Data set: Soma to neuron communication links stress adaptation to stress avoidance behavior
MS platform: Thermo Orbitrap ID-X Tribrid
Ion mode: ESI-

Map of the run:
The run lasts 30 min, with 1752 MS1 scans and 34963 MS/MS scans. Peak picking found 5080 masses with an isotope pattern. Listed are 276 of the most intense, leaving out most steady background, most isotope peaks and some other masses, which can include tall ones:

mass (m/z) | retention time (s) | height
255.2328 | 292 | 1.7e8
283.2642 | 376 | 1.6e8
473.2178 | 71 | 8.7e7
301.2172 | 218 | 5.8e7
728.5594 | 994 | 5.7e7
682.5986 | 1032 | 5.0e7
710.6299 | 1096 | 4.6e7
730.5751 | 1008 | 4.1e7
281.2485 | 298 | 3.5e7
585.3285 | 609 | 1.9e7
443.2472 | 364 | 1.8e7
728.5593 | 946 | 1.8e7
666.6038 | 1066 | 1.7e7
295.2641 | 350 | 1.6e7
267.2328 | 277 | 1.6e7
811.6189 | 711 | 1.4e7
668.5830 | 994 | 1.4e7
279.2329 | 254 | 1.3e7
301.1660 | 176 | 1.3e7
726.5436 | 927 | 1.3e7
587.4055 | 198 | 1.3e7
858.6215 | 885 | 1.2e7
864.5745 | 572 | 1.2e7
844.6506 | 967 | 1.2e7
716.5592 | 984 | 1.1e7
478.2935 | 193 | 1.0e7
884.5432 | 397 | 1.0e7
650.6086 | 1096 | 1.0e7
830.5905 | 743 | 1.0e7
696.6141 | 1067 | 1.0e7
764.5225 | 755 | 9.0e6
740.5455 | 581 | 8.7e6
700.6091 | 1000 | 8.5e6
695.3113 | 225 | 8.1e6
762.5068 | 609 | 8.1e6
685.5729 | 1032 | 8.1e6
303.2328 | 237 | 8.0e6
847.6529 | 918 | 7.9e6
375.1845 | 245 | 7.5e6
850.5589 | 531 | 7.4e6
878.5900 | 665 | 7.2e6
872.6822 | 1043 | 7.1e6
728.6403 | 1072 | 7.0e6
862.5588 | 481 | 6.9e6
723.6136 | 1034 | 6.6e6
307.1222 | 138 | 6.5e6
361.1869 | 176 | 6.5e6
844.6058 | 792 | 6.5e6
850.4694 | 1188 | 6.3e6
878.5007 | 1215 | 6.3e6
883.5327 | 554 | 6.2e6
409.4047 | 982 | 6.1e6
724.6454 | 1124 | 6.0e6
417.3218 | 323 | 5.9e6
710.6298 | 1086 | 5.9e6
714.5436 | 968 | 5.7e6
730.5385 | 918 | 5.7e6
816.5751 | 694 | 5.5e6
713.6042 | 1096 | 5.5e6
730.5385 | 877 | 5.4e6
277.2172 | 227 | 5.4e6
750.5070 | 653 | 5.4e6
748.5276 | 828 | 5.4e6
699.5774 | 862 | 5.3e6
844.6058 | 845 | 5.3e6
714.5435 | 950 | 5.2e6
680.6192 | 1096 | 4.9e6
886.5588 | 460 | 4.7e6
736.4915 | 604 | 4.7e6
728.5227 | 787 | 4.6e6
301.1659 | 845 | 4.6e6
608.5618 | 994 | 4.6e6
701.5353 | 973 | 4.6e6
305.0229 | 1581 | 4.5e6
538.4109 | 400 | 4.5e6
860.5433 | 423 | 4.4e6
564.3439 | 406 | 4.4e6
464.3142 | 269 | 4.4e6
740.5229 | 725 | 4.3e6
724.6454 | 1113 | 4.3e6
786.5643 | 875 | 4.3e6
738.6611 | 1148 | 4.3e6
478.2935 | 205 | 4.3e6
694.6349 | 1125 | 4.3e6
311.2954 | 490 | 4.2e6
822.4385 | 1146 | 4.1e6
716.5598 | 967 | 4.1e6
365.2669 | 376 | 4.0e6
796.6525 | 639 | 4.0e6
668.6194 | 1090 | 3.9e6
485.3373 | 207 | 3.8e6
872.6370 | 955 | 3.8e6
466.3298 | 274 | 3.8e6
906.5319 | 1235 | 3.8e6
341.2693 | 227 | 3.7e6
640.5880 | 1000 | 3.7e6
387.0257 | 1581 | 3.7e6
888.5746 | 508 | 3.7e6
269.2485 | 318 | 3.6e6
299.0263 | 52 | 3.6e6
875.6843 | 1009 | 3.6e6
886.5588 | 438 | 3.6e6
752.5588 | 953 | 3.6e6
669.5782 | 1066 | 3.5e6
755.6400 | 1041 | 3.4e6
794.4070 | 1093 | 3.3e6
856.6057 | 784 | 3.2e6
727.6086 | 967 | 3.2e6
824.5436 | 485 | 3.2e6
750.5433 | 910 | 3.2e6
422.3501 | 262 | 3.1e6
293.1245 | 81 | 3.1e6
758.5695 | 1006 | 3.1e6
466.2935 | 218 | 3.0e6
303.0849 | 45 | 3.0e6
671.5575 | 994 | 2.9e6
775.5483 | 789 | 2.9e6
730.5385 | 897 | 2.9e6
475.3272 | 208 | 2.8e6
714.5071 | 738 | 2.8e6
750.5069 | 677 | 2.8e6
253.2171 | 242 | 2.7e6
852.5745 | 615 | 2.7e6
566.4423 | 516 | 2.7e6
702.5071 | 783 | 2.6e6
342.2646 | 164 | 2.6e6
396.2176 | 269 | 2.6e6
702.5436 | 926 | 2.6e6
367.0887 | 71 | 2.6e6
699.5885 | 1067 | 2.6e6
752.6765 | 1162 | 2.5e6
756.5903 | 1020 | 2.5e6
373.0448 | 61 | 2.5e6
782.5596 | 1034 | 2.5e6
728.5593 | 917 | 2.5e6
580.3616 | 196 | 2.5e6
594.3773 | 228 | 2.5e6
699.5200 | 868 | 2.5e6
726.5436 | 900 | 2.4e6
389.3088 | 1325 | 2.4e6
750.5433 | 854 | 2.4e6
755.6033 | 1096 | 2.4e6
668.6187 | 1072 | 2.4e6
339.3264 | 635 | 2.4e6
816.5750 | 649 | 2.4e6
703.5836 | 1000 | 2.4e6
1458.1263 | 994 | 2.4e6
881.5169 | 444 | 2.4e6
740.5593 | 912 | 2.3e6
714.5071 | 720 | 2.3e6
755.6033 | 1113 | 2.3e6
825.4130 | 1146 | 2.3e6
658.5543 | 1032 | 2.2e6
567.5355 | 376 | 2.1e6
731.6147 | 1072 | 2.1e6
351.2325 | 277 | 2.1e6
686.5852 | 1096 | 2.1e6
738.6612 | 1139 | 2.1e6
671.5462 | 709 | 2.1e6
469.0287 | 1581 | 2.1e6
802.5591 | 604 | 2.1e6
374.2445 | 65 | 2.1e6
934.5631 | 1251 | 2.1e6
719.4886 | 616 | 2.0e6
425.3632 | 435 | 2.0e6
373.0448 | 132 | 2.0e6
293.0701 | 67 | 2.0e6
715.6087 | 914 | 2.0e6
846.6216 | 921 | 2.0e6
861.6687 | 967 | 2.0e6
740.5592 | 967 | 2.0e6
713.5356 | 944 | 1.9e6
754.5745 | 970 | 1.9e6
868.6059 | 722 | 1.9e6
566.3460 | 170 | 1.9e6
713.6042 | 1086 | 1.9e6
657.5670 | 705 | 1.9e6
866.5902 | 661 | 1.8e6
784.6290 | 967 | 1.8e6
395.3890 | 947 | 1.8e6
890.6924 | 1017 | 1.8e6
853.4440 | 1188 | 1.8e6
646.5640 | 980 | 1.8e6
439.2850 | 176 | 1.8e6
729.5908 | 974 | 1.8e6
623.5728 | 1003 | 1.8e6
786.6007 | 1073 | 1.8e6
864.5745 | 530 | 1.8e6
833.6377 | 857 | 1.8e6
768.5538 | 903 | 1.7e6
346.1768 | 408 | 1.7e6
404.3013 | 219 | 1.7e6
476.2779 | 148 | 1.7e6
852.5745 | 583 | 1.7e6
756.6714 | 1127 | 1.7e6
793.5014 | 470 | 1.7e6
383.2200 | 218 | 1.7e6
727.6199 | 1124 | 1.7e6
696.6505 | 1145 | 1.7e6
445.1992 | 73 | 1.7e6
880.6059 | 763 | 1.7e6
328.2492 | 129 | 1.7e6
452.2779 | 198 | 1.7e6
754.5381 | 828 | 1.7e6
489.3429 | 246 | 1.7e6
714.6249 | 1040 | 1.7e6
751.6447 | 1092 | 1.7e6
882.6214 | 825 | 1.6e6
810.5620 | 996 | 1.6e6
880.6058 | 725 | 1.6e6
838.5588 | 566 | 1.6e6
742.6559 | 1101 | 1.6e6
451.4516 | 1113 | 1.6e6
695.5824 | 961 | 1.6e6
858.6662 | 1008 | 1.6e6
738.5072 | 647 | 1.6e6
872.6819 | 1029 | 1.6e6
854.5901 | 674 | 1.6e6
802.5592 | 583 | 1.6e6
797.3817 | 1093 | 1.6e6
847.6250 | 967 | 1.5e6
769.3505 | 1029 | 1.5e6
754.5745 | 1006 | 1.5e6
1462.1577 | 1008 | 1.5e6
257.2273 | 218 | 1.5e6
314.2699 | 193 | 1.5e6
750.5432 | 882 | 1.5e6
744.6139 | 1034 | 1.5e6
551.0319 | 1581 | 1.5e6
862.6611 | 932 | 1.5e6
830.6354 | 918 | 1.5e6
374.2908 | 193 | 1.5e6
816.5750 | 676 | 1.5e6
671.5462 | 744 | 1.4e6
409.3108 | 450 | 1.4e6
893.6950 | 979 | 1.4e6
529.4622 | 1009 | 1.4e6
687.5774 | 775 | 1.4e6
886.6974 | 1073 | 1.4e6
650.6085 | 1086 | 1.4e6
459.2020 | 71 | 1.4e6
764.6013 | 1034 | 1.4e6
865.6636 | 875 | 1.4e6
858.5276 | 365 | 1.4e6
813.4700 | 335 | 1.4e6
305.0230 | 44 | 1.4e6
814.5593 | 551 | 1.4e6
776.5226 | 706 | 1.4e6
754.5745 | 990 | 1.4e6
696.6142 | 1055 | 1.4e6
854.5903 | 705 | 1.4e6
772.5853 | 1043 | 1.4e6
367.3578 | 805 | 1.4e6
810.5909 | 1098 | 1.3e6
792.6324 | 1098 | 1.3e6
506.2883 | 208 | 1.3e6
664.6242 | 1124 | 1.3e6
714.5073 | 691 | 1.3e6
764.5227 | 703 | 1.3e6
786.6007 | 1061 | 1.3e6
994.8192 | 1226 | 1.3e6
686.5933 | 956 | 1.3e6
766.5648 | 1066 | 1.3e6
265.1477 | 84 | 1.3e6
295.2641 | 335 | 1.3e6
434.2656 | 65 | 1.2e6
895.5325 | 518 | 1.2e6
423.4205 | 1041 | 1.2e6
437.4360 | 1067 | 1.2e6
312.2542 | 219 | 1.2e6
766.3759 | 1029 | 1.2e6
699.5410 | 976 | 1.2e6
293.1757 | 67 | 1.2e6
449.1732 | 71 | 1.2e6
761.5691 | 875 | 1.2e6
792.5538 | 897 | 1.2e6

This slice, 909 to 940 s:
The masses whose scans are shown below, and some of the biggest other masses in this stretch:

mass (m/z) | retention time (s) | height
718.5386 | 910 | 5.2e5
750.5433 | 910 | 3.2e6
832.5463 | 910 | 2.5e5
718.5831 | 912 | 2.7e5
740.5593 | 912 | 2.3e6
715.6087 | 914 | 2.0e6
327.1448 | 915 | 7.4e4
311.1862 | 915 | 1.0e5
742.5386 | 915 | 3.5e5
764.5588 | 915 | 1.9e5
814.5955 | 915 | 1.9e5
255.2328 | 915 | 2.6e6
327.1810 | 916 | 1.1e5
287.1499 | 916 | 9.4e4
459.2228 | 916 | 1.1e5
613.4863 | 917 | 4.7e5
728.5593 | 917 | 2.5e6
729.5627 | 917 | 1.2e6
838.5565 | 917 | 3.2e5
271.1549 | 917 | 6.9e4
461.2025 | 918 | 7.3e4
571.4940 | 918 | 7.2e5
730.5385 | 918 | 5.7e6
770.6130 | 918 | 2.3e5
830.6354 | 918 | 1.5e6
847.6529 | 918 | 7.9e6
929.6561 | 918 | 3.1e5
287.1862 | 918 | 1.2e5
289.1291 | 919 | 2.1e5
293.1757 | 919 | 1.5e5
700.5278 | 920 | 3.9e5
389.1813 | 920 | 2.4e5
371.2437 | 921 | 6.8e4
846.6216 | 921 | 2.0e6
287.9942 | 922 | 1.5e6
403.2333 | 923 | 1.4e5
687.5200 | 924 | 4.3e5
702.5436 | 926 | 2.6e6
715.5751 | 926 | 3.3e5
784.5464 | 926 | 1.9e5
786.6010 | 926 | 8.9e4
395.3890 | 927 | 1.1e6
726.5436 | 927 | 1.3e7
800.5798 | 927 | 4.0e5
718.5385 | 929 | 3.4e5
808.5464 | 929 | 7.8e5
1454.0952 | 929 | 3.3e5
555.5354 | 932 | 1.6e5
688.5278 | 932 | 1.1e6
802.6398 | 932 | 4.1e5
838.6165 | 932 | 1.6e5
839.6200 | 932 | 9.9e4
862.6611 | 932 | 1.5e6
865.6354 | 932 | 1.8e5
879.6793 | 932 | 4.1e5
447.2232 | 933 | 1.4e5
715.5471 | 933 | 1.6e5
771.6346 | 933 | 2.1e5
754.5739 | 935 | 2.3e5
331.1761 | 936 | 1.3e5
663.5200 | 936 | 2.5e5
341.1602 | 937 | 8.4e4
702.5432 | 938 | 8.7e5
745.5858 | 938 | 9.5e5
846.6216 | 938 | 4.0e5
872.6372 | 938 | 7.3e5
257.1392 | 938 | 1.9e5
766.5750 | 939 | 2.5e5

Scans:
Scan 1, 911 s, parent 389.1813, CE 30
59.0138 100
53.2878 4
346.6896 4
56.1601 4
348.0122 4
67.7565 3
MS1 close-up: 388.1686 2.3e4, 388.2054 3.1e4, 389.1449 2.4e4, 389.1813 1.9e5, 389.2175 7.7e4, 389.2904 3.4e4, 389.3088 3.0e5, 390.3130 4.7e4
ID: Best ion formula, uncertain: C18H29O9-. The spectrum may be mixed.
Peaks:
  59.0138 = C2H3O2-

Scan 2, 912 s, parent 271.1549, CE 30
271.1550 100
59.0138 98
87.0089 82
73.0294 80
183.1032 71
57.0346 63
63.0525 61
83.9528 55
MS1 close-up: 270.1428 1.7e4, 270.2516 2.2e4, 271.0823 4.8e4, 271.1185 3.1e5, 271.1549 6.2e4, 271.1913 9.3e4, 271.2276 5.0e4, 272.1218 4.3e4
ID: Best ion formula, uncertain: C14H23O5-. The spectrum may be mixed.
Peaks:
  57.0346 = C3H5O-
  59.0138 = C2H3O2-
  73.0294 = C3H5O2-
  87.0089 = C3H3O3-
  183.1032 = C10H15O3- (C4H8O2 lost)
  271.1550 = precursor

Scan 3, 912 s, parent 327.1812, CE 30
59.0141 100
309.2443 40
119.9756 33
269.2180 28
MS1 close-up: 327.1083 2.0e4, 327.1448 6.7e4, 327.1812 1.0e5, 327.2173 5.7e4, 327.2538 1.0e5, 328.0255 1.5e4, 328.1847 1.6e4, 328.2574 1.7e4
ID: Best ion formula, uncertain: C17H27O6-. This scan alone may not settle the call. The spectrum may be mixed.

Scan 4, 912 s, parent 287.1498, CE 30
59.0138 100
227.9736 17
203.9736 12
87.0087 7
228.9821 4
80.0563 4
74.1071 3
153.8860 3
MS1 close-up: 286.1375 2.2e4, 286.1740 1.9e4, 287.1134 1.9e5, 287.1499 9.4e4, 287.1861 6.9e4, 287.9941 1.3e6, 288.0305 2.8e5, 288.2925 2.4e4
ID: Best ion formula, uncertain: C14H23O6-. The spectrum may be mixed.
Peaks:
  59.0138 = C2H3O2-
  87.0087 = C3H3O3-

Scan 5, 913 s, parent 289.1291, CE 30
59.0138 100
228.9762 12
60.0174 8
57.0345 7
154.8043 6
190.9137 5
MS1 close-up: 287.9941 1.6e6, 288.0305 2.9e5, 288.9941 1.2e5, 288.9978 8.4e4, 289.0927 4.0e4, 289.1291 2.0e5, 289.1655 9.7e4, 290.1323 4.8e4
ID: Composition C13H21O7-; not identified further. This scan alone may not settle the call. The spectrum may be mixed.
Peaks:
  57.0345 = C3H5O-
  59.0138 = C2H3O2-

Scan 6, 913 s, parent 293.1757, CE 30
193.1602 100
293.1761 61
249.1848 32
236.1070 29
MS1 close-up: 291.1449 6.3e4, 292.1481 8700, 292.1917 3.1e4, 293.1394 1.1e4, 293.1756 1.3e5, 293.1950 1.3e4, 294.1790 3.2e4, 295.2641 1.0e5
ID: C17H25O4-; most likely C17H26O4 as [M-H]-. No structure assigned.
Peaks:
  193.1602 = C13H21O-
  293.1761 = precursor

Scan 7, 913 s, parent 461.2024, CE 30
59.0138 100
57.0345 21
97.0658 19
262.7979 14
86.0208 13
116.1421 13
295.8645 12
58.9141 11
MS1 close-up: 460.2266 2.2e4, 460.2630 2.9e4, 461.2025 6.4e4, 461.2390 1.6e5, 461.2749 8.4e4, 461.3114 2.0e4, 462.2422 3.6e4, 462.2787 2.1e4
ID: Composition C21H33O11-; not identified further. This scan alone may not settle the call. The spectrum may be mixed.
Peaks:
  57.0345 = C3H5O-
  59.0138 = C2H3O2-
  97.0658 = C6H9O-

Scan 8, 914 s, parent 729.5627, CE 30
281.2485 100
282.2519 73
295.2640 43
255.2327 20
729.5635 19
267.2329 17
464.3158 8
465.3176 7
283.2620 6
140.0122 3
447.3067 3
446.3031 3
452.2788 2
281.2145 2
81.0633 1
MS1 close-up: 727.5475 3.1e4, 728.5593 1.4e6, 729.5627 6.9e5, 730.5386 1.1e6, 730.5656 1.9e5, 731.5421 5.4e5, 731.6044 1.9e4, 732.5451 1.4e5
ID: Likely the lipid PE O-36:2 (C41H80NO7P, [M-H]-). What was isolated is the M+1 isotope of that ion.

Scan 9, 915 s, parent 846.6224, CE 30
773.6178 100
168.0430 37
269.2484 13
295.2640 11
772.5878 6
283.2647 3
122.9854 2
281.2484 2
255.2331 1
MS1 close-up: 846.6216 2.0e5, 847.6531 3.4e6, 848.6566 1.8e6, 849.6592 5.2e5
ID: Composition C46H89NO10P-; not identified further.

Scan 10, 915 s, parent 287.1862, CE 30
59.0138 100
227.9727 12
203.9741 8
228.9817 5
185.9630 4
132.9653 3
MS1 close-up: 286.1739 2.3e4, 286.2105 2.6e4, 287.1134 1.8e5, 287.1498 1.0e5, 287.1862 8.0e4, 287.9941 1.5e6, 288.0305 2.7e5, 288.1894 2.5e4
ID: Best ion formula, uncertain: C15H27O5-. Another ion of the same compound would help confirm this. The spectrum may be mixed.
Peaks:
  59.0138 = C2H3O2-

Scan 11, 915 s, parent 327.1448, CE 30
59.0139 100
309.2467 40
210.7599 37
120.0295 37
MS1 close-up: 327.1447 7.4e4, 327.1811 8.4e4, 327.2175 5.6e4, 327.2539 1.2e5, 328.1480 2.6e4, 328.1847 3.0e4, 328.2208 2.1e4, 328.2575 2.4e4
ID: Best ion formula, uncertain: C16H23O7-. This scan alone may not settle the call. The spectrum may be mixed.

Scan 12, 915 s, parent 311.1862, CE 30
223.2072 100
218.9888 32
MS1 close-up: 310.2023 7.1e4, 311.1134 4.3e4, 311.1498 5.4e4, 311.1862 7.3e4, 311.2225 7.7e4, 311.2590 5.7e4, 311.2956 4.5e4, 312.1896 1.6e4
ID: Composition C17H27O5-; not identified further. This scan alone may not settle the call. The spectrum may be mixed.
Peaks:
  223.2072 = C15H27O- (C2O4 lost)
Ranked candidates for C17H28O5 [M-H]-:
  COC(C)(C)CCCC(C)CC=C(C(=O)O)C(C)=CC(=O)O 0.36
  not listed 0.64

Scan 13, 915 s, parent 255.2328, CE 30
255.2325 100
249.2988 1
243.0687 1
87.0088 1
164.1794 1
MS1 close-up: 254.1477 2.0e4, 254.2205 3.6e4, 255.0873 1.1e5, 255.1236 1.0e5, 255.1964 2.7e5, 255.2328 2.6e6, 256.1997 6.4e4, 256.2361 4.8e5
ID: Composition C16H31O2-; not identified further. May be an in-source fragment.

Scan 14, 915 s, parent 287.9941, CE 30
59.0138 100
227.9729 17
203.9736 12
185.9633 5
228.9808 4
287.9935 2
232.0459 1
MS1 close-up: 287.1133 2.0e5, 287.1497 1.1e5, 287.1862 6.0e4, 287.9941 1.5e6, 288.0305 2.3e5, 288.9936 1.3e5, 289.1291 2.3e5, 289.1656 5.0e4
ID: Neutral losses: C2H4O2 to 227.9729. Formula candidates: C8H8N3O5P2-, score 0.44.

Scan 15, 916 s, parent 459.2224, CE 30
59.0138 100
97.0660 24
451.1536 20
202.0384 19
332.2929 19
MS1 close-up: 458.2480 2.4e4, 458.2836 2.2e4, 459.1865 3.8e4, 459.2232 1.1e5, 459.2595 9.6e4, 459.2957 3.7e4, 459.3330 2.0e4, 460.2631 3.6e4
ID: Best ion formula, uncertain: C22H35O10-. This scan alone may not settle the call. The spectrum may be mixed.
Peaks:
  59.0138 = C2H3O2-
  97.0660 = C6H9O-

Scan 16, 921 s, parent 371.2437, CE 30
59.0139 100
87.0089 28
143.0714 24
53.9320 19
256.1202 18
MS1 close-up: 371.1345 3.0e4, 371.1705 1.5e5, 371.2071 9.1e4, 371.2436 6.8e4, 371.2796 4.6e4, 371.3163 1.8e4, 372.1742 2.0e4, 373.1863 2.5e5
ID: Best ion formula, uncertain: C20H35O6-. The spectrum may be mixed.
Peaks:
  59.0139 = C2H3O2-
  87.0089 = C3H3O3-
  143.0714 = C7H11O3-

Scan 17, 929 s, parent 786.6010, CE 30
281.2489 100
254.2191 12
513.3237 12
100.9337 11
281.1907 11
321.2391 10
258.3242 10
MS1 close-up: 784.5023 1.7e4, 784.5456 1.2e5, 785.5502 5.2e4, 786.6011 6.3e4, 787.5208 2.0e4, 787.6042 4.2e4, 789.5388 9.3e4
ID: Best ion formula, uncertain: C44H85NO8P-.
Peaks:
  281.1907 = C20H25O-
  281.2489 = C18H33O2-
  513.3237 = C27H48NO6P-•

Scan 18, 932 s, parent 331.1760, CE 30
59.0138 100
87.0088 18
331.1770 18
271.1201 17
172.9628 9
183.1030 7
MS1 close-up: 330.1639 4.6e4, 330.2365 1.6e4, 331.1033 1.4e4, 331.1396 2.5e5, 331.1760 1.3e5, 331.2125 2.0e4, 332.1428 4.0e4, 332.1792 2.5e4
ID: Composition C16H27O7-; not identified further.
Peaks:
  59.0138 = C2H3O2-
  87.0088 = C3H3O3-
  183.1030 = C10H15O3-
  331.1770 = precursor

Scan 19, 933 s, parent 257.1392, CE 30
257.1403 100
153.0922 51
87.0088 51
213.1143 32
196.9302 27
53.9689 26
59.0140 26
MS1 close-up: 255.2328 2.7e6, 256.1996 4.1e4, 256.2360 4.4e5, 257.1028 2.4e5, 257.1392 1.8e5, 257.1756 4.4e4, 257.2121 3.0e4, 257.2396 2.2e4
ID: Composition C13H21O5-; not identified further.
Peaks:
  59.0140 = C2H3O2-
  87.0088 = C3H3O3-
  153.0922 = C9H13O2-
  257.1403 = precursor

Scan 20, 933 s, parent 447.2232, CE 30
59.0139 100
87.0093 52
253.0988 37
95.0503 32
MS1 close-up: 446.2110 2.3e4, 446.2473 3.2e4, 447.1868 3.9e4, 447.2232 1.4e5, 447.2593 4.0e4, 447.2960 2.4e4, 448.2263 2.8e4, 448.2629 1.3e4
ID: Composition C21H35O10-; not identified further.
Peaks:
  59.0139 = C2H3O2-
  87.0093 = C3H3O3-
  95.0503 = C6H7O-

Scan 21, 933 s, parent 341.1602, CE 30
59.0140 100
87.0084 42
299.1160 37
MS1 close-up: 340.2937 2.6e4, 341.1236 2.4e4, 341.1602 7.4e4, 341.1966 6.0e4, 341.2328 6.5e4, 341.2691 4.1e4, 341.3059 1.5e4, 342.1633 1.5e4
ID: Composition C17H25O7-; not identified further.
Peaks:
  59.0140 = C2H3O2-
  87.0084 = C3H3O3-

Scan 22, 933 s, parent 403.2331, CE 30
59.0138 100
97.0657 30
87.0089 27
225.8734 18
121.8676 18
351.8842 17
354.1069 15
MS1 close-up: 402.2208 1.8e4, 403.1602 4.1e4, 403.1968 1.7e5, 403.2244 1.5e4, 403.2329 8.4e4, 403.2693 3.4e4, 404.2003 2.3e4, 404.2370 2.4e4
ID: Composition C20H35O8-; not identified further.
Peaks:
  59.0138 = C2H3O2-
  87.0089 = C3H3O3-
  97.0657 = C6H9O-

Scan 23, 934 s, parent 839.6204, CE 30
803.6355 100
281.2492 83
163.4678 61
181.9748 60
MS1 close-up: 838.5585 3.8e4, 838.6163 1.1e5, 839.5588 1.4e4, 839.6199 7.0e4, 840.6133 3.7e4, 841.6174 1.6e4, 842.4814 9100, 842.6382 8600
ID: Best ion formula, uncertain: C45H89ClNO10-. What was isolated is the M+1 isotope of that ion.

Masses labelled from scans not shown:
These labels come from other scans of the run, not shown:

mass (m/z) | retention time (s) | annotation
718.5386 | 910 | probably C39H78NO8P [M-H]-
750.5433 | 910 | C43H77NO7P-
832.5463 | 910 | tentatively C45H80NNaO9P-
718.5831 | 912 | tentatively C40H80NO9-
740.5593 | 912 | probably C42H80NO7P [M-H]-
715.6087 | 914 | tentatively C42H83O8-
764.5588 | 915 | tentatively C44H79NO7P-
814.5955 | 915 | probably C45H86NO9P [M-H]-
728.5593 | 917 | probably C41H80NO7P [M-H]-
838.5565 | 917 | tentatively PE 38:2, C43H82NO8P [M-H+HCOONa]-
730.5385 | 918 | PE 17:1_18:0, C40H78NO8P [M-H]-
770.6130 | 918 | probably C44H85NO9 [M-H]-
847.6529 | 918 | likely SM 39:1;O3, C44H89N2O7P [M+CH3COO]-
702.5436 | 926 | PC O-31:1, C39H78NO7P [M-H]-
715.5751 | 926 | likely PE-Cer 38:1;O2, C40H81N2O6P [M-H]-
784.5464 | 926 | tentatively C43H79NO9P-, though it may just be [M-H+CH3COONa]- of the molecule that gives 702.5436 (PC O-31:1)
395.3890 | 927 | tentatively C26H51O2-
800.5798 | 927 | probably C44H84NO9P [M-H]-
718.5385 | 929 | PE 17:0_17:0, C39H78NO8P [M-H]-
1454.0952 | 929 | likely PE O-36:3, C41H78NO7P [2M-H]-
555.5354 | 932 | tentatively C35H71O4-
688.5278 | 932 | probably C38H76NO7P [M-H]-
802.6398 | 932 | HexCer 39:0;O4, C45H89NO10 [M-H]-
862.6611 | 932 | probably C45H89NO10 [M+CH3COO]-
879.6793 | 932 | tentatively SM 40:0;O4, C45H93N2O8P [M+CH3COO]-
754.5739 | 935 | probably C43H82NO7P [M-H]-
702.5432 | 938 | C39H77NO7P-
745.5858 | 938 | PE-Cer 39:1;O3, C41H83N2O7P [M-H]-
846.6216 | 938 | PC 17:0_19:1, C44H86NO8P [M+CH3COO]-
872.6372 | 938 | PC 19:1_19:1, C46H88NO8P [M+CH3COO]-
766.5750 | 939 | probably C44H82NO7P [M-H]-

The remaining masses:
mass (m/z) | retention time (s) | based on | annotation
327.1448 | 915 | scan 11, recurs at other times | tentatively C16H23O7- (the spectrum may be mixed) (perhaps background, or a peak's tail)
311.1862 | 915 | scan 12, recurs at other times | probably C17H27O5- (the spectrum may be mixed) (perhaps background, or a peak's tail)
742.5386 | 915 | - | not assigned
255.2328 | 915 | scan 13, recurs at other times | probably C16H31O2- (perhaps background, or a peak's tail)
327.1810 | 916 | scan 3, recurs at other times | tentatively C17H27O6- (the spectrum may be mixed) (perhaps background, or a peak's tail)
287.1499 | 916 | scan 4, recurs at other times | tentatively C14H23O6- (the spectrum may be mixed) (perhaps background, or a peak's tail)
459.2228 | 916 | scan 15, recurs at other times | tentatively C22H35O10- (the spectrum may be mixed) (perhaps background, or a peak's tail)
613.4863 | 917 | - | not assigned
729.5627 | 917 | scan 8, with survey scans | probably an isotope peak of 728.5593
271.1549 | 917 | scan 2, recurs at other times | tentatively C14H23O5- (the spectrum may be mixed) (perhaps background, or a peak's tail)
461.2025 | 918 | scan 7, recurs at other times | probably C21H33O11- (the spectrum may be mixed) (perhaps background, or a peak's tail)
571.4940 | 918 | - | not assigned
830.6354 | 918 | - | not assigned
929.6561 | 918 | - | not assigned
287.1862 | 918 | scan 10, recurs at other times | tentatively C15H27O5- (the spectrum may be mixed) (perhaps background, or a peak's tail)
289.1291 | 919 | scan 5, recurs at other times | probably C13H21O7- (the spectrum may be mixed) (perhaps background, or a peak's tail)
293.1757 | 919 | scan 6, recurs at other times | probably C17H26O4 [M-H]- (perhaps background, or a peak's tail)
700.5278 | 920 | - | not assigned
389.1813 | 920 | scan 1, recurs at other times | tentatively C18H29O9- (the spectrum may be mixed) (perhaps background, or a peak's tail)
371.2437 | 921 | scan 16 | tentatively C20H35O6- (the spectrum may be mixed)
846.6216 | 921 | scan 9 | probably C46H89NO10P-
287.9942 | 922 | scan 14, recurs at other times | not assigned (perhaps background, or a peak's tail)
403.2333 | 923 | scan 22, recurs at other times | C20H35O8- (perhaps background, or a peak's tail)
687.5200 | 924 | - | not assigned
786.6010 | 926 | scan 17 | tentatively C44H85NO8P-
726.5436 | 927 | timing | probably [M-H]- of the molecule that gives 1454.0952 (likely PE O-36:3)
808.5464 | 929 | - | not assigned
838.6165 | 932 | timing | probably [M+Cl]- of the molecule that gives 802.6398 (HexCer 39:0;O4)
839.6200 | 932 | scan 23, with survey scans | probably an isotope peak of 838.6165
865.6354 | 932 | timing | probably [M+NO3]- of the molecule that gives 802.6398 (HexCer 39:0;O4)
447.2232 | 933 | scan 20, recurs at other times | C21H35O10- (perhaps background, or a peak's tail)
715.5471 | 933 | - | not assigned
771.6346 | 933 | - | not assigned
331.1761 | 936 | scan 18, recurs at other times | C16H27O7- (perhaps background, or a peak's tail)
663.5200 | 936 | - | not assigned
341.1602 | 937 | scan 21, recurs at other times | C17H25O7- (perhaps background, or a peak's tail)
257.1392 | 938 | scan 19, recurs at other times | C13H21O5- (perhaps background, or a peak's tail)

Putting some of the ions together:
- At 929 s, 2 masses probably come from one molecule, likely PE O-36:3 (C41H78NO7P): 1454.0952 [2M-H]- and 726.5436 [M-H]-.
- At 932 s, 3 masses probably come from one molecule, HexCer 39:0;O4 (C45H89NO10): 802.6398 [M-H]-, 838.6165 [M+Cl]- and 865.6354 [M+NO3]-.